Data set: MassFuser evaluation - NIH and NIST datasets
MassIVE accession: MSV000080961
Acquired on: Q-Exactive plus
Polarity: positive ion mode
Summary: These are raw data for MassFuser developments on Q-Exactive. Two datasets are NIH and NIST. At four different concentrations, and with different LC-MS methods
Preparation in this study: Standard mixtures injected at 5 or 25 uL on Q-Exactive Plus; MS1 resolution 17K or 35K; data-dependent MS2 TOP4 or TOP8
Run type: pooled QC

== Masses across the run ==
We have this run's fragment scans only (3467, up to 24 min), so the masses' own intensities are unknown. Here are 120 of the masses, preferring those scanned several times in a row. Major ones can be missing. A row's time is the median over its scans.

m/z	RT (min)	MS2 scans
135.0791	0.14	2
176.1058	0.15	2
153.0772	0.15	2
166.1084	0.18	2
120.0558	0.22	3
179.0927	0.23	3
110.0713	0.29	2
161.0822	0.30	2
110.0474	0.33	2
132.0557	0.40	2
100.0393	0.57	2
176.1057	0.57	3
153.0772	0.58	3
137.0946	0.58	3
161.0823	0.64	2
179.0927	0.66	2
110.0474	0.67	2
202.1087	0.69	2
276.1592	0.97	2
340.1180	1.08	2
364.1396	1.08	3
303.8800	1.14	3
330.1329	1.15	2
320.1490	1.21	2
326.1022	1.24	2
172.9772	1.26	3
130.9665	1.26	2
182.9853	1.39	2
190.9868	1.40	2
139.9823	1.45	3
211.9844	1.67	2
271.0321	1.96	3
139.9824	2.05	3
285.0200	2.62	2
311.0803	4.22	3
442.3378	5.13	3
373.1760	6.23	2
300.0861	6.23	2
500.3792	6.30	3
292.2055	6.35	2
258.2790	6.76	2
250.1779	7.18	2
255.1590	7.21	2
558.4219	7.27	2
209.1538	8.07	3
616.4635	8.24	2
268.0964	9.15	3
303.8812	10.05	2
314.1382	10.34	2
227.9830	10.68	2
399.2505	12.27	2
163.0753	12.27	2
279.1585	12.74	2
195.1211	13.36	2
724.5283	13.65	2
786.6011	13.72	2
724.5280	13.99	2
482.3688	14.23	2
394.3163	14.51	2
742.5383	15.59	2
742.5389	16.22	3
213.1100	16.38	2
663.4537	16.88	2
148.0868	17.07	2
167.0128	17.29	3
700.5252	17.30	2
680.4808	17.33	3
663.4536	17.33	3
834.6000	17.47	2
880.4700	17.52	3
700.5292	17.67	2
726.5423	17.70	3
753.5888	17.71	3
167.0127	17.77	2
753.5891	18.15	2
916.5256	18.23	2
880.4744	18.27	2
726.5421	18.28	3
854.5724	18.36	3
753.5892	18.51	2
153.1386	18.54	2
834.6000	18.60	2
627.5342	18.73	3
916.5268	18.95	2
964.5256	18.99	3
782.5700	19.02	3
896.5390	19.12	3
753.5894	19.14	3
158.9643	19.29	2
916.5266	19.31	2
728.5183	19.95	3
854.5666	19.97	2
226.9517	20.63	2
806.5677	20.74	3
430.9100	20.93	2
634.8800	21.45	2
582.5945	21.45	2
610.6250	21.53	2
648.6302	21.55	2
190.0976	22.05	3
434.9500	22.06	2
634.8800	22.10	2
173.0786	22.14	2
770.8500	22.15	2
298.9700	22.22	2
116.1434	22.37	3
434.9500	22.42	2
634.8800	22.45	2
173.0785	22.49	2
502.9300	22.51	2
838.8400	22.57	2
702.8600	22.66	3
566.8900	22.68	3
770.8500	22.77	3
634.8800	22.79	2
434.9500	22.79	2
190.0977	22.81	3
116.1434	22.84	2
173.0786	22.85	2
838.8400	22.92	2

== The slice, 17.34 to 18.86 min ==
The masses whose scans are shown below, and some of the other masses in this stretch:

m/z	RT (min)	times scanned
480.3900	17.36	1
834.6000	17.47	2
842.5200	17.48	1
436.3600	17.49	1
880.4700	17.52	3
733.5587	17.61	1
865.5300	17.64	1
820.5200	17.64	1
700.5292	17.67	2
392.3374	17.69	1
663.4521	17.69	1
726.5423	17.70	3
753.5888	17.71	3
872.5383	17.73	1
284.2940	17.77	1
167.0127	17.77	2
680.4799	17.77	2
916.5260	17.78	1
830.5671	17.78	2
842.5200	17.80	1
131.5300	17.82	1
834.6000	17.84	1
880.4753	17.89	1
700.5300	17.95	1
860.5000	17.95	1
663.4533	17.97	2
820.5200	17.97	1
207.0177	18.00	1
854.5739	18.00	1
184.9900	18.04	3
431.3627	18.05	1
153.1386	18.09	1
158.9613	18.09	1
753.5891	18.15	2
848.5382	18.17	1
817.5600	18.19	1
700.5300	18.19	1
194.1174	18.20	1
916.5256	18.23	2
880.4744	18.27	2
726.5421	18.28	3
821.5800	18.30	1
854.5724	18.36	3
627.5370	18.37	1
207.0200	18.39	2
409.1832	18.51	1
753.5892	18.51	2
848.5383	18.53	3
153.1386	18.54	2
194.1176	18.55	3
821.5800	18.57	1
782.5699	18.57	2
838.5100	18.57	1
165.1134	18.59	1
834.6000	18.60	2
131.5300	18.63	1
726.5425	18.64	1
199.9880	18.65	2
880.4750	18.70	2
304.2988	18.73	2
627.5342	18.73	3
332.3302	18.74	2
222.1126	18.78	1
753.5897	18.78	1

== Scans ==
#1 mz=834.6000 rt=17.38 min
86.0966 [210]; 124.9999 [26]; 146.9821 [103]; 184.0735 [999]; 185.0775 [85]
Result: Lipid PC 40:6 (C48H84NO8P, [M+H]+); chains and positions are not fixed. (p = 0.95).
Peak formulas, by exact mass:
- 86.0966 C5H12N+
- 184.0735 C5H15NO4P+

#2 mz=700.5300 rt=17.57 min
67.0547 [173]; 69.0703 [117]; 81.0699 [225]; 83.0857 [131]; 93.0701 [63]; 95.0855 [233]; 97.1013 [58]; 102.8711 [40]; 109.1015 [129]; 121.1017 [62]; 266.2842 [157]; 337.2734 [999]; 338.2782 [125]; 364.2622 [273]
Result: Ion formula C39H75NO7P+; adduct and structure open. (p = 1.00). Likely class: Glycerophospholipids.
Peak formulas, by exact mass:
- 67.0547 C5H7+
- 69.0703 C5H9+
- 81.0699 C6H9+
- 83.0857 C6H11+
- 93.0701 C7H9+
- 95.0855 C7H11+
- 97.1013 C7H13+
- 109.1015 C8H13+
- 121.1017 C9H13+
- 266.2842 C18H36N+
- 337.2734 C21H37O3+

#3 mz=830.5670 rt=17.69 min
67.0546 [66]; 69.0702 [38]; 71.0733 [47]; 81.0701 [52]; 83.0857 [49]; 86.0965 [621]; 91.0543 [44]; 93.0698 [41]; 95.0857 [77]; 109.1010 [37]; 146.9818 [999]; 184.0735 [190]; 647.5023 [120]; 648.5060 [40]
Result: Likely formula C46H82NO8P ([M+Na]+, ion C46H82NNaO8P+). (p = 0.91). Likely class: Glycerophospholipids.
Peak formulas, by exact mass:
- 67.0546 C5H7+
- 81.0701 C6H9+
- 83.0857 C6H11+
- 86.0965 C5H12N+
- 91.0543 C7H7+
- 93.0698 C7H9+
- 95.0857 C7H11+
- 146.9818 C2H5NaO4P+

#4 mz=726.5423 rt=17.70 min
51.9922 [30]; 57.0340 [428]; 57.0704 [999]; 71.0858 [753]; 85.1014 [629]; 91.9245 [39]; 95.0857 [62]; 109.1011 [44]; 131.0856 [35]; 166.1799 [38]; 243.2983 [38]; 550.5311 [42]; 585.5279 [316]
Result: Ion formula C41H77NO7P+; adduct and structure open. (p = 0.98). Likely class: Glycerophospholipids.
Peak formulas, by exact mass:
- 57.0340 C3H5O+
- 57.0704 C4H9+
- 71.0858 C5H11+
- 85.1014 C6H13+
- 95.0857 C7H11+
- 109.1011 C8H13+
- 585.5279 C39H69O3+

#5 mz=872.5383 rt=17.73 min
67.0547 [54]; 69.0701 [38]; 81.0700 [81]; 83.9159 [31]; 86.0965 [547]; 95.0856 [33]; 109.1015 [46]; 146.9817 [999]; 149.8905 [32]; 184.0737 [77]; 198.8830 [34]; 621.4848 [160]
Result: Unknown.

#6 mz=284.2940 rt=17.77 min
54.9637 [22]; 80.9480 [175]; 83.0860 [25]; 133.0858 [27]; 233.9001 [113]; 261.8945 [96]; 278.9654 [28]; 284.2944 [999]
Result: Best ion formula, uncertain: C18H38NO+.

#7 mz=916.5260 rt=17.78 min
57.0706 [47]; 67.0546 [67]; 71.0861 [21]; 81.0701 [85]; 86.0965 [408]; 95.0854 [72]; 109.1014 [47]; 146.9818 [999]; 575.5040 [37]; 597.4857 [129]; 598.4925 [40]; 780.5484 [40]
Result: No annotation.

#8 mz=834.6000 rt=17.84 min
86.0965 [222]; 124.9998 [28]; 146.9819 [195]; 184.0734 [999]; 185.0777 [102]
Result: Lipid PC 40:6 (C48H84NO8P, [M+H]+); chains and positions are not fixed. (p = 0.95).
Peak formulas, by exact mass:
- 86.0965 C5H12N+
- 184.0734 C5H15NO4P+

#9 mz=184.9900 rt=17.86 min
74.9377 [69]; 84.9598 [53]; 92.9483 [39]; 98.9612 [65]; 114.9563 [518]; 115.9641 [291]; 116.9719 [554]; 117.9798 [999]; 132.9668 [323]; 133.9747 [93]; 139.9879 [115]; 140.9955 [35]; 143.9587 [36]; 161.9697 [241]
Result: Reads as inorganic or metal-containing ion. (p = 0.80)

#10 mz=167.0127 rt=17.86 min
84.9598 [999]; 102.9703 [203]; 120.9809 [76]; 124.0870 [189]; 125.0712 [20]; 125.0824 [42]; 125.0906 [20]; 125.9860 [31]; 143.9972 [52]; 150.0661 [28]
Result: Reads as calcium adduct ion (CaC5H7N2O2+). (p = 0.89)

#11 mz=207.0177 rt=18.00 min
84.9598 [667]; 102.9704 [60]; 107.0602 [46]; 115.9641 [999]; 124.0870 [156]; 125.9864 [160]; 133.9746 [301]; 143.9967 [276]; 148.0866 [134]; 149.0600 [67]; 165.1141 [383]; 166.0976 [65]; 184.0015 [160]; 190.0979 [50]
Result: Reads as inorganic or metal-containing ion. This scan alone may not settle the call. (p = 0.78)

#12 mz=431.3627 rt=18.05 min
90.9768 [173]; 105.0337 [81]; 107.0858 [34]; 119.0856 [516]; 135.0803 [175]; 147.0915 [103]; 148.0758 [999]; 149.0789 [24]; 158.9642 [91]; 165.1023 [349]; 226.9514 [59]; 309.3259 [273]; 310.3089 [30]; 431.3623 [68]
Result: Likely formula C27H46N2O2 ([M+H]+, ion C27H47N2O2+). (p = 0.99). Likely class: Benzene and substituted derivatives.
Peak formulas, by exact mass:
- 105.0337 C7H5O+
- 119.0856 C9H11+
- 135.0803 C9H11O+
- 147.0915 C9H11N2+
- 148.0758 C9H10NO+
- 165.1023 C9H13N2O+
- 309.3259 C20H41N2+
- 431.3623 C27H47N2O2+ precursor
Candidates for C27H46N2O2 [M+H]+, with the chance of each:
- CCCCCCCCCCCCCCCCCC(=O)NCCNC(=O)c1ccccc1 (in silico): 0.22
- not listed: 0.78

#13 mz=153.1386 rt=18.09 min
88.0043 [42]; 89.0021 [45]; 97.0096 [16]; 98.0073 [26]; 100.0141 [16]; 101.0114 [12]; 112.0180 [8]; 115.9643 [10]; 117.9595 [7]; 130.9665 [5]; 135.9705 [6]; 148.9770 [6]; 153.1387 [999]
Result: Best ion formula, uncertain: C9H17N2+. This ion alone may not settle the call.

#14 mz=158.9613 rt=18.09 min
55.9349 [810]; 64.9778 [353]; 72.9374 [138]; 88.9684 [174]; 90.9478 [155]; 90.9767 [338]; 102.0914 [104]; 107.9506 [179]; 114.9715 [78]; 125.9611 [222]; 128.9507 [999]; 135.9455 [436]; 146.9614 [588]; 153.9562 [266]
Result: Reads as salt cluster ion. (p = 0.80)

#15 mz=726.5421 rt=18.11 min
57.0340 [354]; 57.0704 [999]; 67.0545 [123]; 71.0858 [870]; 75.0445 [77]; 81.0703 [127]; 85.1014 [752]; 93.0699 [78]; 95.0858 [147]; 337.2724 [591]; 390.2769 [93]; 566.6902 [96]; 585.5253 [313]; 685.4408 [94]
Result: Ion formula C41H77NO7P+; adduct and structure open. (p = 0.96). Likely class: Glycerophospholipids.
Peak formulas, by exact mass:
- 57.0340 C3H5O+
- 57.0704 C4H9+
- 67.0545 C5H7+
- 71.0858 C5H11+
- 75.0445 C3H7O2+
- 81.0703 C6H9+
- 85.1014 C6H13+
- 93.0699 C7H9+
- 95.0858 C7H11+
- 337.2724 C21H37O3+
- 390.2769 C20H41NO4P+
- 585.5253 C39H69O3+

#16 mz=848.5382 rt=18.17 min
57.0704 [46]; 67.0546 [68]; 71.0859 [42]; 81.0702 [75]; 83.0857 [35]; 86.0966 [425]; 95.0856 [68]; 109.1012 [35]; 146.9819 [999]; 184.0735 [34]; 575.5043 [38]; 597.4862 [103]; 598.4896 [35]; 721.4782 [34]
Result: No confident match or formula.

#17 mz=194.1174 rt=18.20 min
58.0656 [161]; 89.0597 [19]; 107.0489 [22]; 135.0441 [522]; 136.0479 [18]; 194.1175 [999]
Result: [M]+ of C11H16NO2; best candidate, uncertain: (4-carboxyphenyl)methyl-trimethylazanium, C[N+](C)(C)Cc1ccc(C(=O)O)cc1. (p = 0.58).
Peak formulas, by exact mass:
- 58.0656 C3H8N+
- 107.0489 C7H7O+
- 135.0441 C8H7O2+
- 194.1175 C11H16NO2+ precursor
Candidates for C11H16NO2 [M]+, with the chance of each:
- (4-carboxyphenyl)methyl-trimethylazanium, C[N+](C)(C)Cc1ccc(C(=O)O)cc1: 0.58
- (3-carboxyphenyl)methyl-trimethylazanium, C[N+](C)(C)Cc1cccc(C(=O)O)c1: 0.06
- not listed: 0.36

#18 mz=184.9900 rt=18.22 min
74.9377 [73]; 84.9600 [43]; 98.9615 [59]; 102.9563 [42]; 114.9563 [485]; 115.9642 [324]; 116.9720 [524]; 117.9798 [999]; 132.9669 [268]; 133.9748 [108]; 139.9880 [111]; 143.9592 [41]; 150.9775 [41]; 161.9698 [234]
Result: Reads as inorganic or metal-containing ion. (p = 0.80)

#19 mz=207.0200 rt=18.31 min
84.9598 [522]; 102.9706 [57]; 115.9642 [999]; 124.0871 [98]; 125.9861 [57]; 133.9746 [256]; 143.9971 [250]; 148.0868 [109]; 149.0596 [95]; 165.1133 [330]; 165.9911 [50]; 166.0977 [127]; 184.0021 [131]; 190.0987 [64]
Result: Reads as inorganic or metal-containing ion. This scan alone may not settle the call. (p = 0.78)

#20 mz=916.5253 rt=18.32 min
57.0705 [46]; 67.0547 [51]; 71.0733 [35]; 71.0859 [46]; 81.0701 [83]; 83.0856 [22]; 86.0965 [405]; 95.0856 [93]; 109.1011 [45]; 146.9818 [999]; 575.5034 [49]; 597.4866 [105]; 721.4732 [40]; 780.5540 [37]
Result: No confident match or formula.

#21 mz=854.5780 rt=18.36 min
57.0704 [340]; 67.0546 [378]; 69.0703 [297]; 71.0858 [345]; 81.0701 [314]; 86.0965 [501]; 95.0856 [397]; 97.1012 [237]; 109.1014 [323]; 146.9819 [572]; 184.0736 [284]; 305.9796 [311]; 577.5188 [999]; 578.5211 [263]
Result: Best ion formula, uncertain: C43H85NO13P+. This scan alone may not settle the call. (p = 0.79).
Peak formulas, by exact mass:
- 57.0704 C4H9+
- 67.0546 C5H7+
- 69.0703 C5H9+
- 71.0858 C5H11+
- 81.0701 C6H9+
- 95.0856 C7H11+
- 97.1012 C7H13+
- 109.1014 C8H13+
- 184.0736 C5H15NO4P+
- 577.5188 C37H69O4+

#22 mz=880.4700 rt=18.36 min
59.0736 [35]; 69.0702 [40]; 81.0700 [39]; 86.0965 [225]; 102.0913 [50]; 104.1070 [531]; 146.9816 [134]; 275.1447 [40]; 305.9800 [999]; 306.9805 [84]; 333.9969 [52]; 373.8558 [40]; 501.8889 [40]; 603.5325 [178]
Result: Unknown.

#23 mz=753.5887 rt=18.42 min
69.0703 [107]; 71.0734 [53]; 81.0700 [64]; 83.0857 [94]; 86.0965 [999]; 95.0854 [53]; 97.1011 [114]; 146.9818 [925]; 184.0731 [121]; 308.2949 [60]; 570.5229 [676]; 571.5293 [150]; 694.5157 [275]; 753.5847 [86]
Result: Lipid SM 36:1;O2 (C41H83N2O6P, [M+Na]+); chains and positions are not fixed. (p = 0.92).
Peak formulas, by exact mass:
- 69.0703 C5H9+
- 81.0700 C6H9+
- 83.0857 C6H11+
- 86.0965 C5H12N+
- 95.0854 C7H11+
- 97.1011 C7H13+
- 146.9818 C2H5NaO4P+
- 308.2949 C20H38NO+
- 694.5157 C38H74NNaO6P+
- 753.5847 C41H83N2NaO6P+ precursor

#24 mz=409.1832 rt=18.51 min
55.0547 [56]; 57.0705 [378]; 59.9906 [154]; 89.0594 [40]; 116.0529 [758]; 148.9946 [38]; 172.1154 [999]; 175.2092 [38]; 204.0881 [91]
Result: No annotation.

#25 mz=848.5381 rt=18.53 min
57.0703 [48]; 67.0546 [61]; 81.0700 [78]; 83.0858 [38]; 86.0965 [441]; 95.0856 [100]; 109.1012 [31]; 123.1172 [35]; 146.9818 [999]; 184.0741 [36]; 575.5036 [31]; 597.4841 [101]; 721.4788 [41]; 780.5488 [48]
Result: No confident match or formula.

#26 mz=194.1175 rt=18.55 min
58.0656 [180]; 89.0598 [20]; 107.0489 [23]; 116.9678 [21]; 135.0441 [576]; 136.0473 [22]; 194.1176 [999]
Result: [M]+ of C11H16NO2; best candidate, uncertain: (4-carboxyphenyl)methyl-trimethylazanium, C[N+](C)(C)Cc1ccc(C(=O)O)cc1. (p = 0.58).
Peak formulas, by exact mass:
- 58.0656 C3H8N+
- 135.0441 C8H7O2+
- 194.1176 C11H16NO2+ precursor
Candidates for C11H16NO2 [M]+, with the chance of each:
- (4-carboxyphenyl)methyl-trimethylazanium, C[N+](C)(C)Cc1ccc(C(=O)O)cc1: 0.58
- (3-carboxyphenyl)methyl-trimethylazanium, C[N+](C)(C)Cc1cccc(C(=O)O)c1: 0.06
- not listed: 0.36

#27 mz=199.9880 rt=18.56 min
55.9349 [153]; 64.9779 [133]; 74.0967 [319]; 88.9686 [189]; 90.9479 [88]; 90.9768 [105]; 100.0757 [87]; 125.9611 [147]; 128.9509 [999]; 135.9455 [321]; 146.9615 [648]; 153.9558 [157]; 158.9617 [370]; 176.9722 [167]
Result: Reads as inorganic or metal-containing ion. (p = 0.80)

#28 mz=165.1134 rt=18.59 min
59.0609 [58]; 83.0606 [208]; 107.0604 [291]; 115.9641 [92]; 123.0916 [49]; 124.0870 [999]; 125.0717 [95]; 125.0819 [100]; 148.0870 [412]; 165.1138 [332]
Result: Ion formula C8H13N4+; adduct and structure open. (p = 1.00).
Peak formulas, by exact mass:
- 59.0609 C2H7N2+
- 83.0606 C4H7N2+
- 107.0604 C6H7N2+
- 123.0916 C7H11N2+
- 124.0870 C6H10N3+
- 125.0819 C5H9N4+
- 148.0870 C8H10N3+
- 165.1138 C8H13N4+ precursor

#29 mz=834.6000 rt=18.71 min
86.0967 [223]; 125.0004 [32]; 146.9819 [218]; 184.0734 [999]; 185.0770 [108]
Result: Lipid PC 40:6 (C48H84NO8P, [M+H]+); chains and positions are not fixed. (p = 0.94).
Peak formulas, by exact mass:
- 86.0967 C5H12N+
- 184.0734 C5H15NO4P+

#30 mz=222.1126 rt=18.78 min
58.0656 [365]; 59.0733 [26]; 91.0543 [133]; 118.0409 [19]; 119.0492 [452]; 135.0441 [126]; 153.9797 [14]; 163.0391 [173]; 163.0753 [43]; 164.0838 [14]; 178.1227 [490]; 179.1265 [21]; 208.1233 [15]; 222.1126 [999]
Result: Ion formula C12H16NO3+; adduct and structure open. (p = 1.00).
Peak formulas, by exact mass:
- 58.0656 C3H8N+
- 91.0543 C7H7+
- 119.0492 C8H7O+
- 135.0441 C8H7O2+
- 163.0391 C9H7O3+
- 163.0753 C10H11O2+
- 178.1227 C11H16NO+
- 222.1126 C12H16NO3+ precursor
Candidates for C12H16NO3 [M]+, with the chance of each:
- C[N+](C)(C)CC(=O)c1ccc(C(=O)O)cc1 (in silico): 0.09
- C[N+](C)(C)C(C(=O)O)C(=O)c1ccccc1 (in silico): 0.07
- not listed: 0.84

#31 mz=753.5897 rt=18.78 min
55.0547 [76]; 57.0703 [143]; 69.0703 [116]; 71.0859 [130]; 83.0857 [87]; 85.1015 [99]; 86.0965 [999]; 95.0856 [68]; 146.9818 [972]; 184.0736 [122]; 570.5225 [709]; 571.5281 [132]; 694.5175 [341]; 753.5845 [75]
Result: Lipid SM 36:1;O2 (C41H83N2O6P, [M+Na]+); chains and positions are not fixed. (p = 0.92).
Peak formulas, by exact mass:
- 55.0547 C4H7+
- 57.0703 C4H9+
- 69.0703 C5H9+
- 71.0859 C5H11+
- 83.0857 C6H11+
- 85.1015 C6H13+
- 86.0965 C5H12N+
- 95.0856 C7H11+
- 146.9818 C2H5NaO4P+
- 694.5175 C38H74NNaO6P+
- 753.5845 C41H83N2NaO6P+ precursor

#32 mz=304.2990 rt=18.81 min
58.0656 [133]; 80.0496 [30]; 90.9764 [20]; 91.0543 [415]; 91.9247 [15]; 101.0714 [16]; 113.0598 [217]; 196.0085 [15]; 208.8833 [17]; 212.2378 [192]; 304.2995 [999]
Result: Benzododecinium, CCCCCCCCCCCC[N+](C)(C)Cc1ccccc1 or a close isomer (C21H38N, [M]+). (p = 0.99). Likely class: Benzene and substituted derivatives.
Peak formulas, by exact mass:
- 58.0656 C3H8N+
- 80.0496 C5H6N+
- 91.0543 C7H7+
- 212.2378 C14H30N+
- 304.2995 C21H38N+ precursor

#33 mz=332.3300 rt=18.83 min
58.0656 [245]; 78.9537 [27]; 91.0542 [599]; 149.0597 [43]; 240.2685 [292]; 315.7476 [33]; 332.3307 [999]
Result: Benzyl-dimethyl-tetradecylammonium, CCCCCCCCCCCCCC[N+](C)(C)Cc1ccccc1 or a close isomer (C23H42N, [M]+). (p = 0.96). Likely class: Benzene and substituted derivatives.
Peak formulas, by exact mass:
- 58.0656 C3H8N+
- 91.0542 C7H7+
- 240.2685 C16H34N+
- 332.3307 C23H42N+ precursor

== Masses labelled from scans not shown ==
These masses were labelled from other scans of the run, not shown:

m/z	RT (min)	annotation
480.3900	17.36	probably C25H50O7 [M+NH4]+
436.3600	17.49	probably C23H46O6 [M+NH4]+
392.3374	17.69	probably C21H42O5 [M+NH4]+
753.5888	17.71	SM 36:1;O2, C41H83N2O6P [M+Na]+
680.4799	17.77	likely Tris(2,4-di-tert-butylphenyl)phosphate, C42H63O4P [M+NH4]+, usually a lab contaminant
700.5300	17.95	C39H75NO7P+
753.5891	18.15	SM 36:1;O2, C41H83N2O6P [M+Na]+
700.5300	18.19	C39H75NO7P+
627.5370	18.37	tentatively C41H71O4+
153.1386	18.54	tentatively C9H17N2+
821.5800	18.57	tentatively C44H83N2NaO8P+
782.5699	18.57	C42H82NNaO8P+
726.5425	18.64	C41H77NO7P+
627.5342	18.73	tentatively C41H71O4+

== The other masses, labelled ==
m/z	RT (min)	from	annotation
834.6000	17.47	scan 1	PC 40:6, C48H84NO8P [M+H]+
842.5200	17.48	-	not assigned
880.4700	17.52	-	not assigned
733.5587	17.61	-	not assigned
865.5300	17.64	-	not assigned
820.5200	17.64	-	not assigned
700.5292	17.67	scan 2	C39H75NO7P+
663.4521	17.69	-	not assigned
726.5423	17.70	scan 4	C41H77NO7P+
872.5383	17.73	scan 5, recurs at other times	not assigned (perhaps background, or a peak's tail)
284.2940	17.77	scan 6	tentatively C18H38NO+
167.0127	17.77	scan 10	probably a calcium adduct ion
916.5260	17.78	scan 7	not assigned
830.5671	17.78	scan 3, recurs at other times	probably C46H82NO8P [M+Na]+ (perhaps background, or a peak's tail)
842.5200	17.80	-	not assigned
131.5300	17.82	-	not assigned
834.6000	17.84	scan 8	PC 40:6, C48H84NO8P [M+H]+
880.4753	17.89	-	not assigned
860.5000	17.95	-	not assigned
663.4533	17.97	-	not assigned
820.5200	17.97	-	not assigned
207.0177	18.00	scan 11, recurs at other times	probably an inorganic or metal-containing ion (perhaps background, or a peak's tail)
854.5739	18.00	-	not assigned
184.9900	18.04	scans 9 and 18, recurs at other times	probably an inorganic or metal-containing ion (perhaps background, or a peak's tail)
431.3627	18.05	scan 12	probably C27H46N2O2 [M+H]+
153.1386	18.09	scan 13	tentatively C9H17N2+
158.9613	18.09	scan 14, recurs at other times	probably a salt cluster ion (perhaps background, or a peak's tail)
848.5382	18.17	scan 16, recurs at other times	not assigned (perhaps background, or a peak's tail)
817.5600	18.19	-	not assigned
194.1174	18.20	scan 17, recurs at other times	tentatively (4-carboxyphenyl)methyl-trimethylazanium, C11H16NO2 [M]+, usually a lab contaminant (perhaps background, or a peak's tail)
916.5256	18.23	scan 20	not assigned
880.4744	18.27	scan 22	not assigned
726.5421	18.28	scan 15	C41H77NO7P+
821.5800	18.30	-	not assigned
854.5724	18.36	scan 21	tentatively C43H85NO13P+
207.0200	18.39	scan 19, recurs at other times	probably an inorganic or metal-containing ion (perhaps background, or a peak's tail)
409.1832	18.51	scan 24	not assigned
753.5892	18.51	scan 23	SM 36:1;O2, C41H83N2O6P [M+Na]+
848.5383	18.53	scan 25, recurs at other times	not assigned (perhaps background, or a peak's tail)
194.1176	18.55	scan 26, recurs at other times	tentatively (4-carboxyphenyl)methyl-trimethylazanium, C11H16NO2 [M]+, usually a lab contaminant (perhaps background, or a peak's tail)
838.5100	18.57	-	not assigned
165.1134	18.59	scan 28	C8H13N4+
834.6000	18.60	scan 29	PC 40:6, C48H84NO8P [M+H]+
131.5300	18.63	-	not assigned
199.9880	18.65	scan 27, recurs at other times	probably an inorganic or metal-containing ion (perhaps background, or a peak's tail)
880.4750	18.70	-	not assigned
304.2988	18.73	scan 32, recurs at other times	Benzododecinium or an isomer, C21H38N [M]+, usually a lab contaminant (perhaps background, or a peak's tail)
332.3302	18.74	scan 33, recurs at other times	Benzyl-dimethyl-tetradecylammonium or an isomer, C23H42N [M]+, usually a lab contaminant (perhaps background, or a peak's tail)
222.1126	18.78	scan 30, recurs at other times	C12H16NO3+ (perhaps background, or a peak's tail)
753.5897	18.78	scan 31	SM 36:1;O2, C41H83N2O6P [M+Na]+